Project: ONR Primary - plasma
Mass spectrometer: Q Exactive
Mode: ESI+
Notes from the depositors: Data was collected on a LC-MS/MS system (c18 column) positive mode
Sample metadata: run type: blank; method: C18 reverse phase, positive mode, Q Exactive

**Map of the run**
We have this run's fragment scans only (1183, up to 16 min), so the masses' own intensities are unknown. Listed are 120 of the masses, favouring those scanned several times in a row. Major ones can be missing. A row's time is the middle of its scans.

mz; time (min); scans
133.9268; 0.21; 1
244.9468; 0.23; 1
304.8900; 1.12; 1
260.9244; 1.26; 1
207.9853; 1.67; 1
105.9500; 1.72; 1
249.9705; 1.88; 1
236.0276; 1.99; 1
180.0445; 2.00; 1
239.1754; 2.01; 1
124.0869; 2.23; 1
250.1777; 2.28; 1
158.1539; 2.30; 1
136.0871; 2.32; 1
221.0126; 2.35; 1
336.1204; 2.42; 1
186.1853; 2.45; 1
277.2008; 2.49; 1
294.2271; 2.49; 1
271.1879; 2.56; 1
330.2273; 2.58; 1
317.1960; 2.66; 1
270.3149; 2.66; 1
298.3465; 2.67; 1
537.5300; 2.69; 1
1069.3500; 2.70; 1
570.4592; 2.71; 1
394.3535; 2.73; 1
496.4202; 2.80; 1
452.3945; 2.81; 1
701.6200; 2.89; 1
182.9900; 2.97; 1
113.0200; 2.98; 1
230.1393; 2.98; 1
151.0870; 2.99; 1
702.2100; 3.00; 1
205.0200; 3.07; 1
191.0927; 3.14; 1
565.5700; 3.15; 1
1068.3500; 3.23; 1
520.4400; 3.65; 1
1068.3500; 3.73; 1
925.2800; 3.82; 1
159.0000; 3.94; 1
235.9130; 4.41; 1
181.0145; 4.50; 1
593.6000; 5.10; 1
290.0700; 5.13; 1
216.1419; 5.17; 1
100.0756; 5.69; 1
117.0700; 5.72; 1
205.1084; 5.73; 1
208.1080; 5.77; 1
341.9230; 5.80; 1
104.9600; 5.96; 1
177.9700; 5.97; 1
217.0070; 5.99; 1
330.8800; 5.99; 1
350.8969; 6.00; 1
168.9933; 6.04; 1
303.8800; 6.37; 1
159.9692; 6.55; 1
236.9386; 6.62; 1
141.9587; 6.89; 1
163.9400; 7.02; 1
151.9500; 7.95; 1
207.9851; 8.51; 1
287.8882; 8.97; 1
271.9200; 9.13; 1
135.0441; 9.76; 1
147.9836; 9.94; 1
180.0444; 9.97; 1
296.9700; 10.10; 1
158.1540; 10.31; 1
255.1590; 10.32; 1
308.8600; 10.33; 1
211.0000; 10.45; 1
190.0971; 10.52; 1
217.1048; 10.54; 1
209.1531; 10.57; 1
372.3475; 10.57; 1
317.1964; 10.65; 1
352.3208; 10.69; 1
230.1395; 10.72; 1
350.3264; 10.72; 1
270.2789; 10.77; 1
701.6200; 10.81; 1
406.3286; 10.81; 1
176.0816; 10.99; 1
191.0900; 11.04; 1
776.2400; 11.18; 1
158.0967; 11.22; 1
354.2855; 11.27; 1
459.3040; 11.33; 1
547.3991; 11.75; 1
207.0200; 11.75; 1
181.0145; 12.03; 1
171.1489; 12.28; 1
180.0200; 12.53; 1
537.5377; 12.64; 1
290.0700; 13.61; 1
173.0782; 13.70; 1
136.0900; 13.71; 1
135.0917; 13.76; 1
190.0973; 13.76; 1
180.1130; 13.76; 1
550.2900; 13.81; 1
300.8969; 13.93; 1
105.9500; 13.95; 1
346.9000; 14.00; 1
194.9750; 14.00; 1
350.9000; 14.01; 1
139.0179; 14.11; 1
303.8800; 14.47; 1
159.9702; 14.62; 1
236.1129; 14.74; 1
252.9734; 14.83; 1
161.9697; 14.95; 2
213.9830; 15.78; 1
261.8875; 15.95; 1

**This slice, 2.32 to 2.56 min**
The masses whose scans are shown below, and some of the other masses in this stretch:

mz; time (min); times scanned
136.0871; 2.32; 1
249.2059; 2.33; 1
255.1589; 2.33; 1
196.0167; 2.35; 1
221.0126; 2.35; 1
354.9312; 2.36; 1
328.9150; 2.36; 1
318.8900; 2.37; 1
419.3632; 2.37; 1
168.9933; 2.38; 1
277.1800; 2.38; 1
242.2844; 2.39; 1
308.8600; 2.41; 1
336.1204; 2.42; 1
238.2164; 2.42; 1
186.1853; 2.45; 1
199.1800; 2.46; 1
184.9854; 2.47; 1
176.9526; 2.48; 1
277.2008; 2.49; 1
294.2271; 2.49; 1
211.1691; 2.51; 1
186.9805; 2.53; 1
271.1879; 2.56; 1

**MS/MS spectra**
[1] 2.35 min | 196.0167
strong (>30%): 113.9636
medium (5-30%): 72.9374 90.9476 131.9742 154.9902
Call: Likely inorganic or metal-containing ion.

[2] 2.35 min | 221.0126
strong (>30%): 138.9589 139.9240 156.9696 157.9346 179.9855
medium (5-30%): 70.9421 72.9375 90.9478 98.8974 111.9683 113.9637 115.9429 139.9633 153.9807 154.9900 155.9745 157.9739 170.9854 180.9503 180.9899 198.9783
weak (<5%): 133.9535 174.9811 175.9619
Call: Likely inorganic or metal-containing ion.

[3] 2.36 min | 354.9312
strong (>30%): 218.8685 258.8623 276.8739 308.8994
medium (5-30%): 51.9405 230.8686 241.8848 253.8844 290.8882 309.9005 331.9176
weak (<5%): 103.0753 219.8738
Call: Likely inorganic or metal-containing ion.

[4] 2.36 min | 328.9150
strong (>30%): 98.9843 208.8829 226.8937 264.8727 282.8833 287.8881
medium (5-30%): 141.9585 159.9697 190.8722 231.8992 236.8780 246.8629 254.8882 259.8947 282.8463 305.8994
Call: Likely inorganic or metal-containing ion.

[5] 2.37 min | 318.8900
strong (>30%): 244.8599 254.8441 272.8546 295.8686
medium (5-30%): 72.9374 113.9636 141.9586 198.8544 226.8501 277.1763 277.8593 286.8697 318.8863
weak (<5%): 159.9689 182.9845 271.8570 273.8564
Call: Likely inorganic or metal-containing ion.

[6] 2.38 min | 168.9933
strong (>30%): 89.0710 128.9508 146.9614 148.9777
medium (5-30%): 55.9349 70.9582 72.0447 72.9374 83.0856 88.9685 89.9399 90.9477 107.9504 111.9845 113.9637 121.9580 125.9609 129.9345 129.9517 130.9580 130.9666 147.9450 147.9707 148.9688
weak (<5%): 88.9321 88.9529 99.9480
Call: Likely inorganic or metal-containing ion.

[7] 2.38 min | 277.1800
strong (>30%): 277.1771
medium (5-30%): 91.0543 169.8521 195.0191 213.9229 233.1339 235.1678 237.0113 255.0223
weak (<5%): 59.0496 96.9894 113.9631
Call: No formula scored well. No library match.

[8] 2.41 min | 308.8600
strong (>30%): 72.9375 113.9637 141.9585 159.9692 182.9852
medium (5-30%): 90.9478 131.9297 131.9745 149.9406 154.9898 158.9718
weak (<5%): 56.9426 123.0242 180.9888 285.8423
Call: Likely inorganic or metal-containing ion.

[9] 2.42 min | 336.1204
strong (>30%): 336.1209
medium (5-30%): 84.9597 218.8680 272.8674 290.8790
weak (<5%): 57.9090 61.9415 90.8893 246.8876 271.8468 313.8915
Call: The ion is C18H19NNaO4+. This ion alone may not settle the call.

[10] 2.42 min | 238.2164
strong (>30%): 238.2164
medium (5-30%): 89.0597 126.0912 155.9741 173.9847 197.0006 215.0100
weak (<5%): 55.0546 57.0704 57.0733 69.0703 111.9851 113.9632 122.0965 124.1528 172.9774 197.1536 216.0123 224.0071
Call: Ion formula probably C15H28NO+. The call may need more than this one scan.

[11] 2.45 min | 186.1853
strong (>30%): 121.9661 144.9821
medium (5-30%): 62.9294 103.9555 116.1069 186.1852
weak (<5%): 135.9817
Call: Ion formula probably C11H24NO+. The call may need more than this one scan. Some main peaks are unassigned, so the spectrum may be mixed.

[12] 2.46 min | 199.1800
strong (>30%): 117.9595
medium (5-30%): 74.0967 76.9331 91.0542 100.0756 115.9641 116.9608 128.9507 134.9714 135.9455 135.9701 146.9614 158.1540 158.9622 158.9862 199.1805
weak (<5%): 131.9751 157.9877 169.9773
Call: Ion formula probably C11H23N2O+. Some main peaks are unassigned, so the spectrum may be mixed.

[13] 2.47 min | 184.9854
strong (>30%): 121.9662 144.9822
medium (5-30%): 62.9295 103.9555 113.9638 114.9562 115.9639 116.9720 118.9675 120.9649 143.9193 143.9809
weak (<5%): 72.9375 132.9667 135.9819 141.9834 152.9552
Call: Likely inorganic or metal-containing ion.

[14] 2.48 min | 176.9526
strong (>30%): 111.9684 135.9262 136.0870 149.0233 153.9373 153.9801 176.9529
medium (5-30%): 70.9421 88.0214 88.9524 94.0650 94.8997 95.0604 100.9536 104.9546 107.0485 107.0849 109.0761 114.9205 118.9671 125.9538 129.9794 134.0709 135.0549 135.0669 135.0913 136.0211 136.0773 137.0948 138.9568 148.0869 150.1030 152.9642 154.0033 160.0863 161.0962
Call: No formula scored well. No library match.

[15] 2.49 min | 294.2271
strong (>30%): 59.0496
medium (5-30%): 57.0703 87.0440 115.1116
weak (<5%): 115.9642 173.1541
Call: Ion formula probably C14H32NO5+.
Peaks:
  m/z 57.0703 C4H9+
  m/z 59.0496 C3H7O+
  m/z 87.0440 C4H7O2+
  m/z 115.1116 C7H15O+
  m/z 173.1541 C10H21O2+

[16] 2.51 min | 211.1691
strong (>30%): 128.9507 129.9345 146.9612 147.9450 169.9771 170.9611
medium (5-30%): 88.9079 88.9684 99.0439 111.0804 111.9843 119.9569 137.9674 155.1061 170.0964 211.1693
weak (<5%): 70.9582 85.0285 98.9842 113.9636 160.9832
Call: Ion formula probably C13H23O2+. The call may need more than this one scan. Some main peaks are unassigned, so the spectrum may be mixed.

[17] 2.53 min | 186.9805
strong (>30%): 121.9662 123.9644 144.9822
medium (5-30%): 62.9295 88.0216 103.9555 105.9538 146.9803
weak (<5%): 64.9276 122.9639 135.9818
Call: Likely inorganic or metal-containing ion.

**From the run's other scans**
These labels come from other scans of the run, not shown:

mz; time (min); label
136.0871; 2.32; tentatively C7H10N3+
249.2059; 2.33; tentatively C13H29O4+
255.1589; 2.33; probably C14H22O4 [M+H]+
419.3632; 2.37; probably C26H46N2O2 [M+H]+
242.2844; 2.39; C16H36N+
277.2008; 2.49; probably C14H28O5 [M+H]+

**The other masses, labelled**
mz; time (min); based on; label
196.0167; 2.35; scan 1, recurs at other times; probably an inorganic or metal-containing ion (perhaps background, or a peak's tail)
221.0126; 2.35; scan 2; probably an inorganic or metal-containing ion
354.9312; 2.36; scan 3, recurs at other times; probably an inorganic or metal-containing ion (perhaps background, or a peak's tail)
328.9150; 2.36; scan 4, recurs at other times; probably an inorganic or metal-containing ion (perhaps background, or a peak's tail)
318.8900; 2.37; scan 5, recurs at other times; probably an inorganic or metal-containing ion (perhaps background, or a peak's tail)
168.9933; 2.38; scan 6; probably an inorganic or metal-containing ion
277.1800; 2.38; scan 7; unlabelled
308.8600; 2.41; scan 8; probably an inorganic or metal-containing ion
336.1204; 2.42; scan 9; probably C18H19NNaO4+
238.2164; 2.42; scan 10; tentatively C15H28NO+
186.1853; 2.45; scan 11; tentatively C11H24NO+ (the spectrum may be mixed)
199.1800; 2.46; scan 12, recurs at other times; tentatively C11H23N2O+ (the spectrum may be mixed) (perhaps background, or a peak's tail)
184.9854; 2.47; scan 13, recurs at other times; probably an inorganic or metal-containing ion (perhaps background, or a peak's tail)
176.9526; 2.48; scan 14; unlabelled
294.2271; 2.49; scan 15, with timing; probably [M+NH4]+ of the molecule that gives 277.2008 (C14H28O5)
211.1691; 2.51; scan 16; tentatively C13H23O2+ (the spectrum may be mixed)
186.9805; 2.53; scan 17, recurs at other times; probably an inorganic or metal-containing ion (perhaps background, or a peak's tail)
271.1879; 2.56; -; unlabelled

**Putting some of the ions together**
- At 2.49 min, 2 masses probably come from one molecule, C14H28O5: 277.2008 [M+H]+ and 294.2271 [M+NH4]+.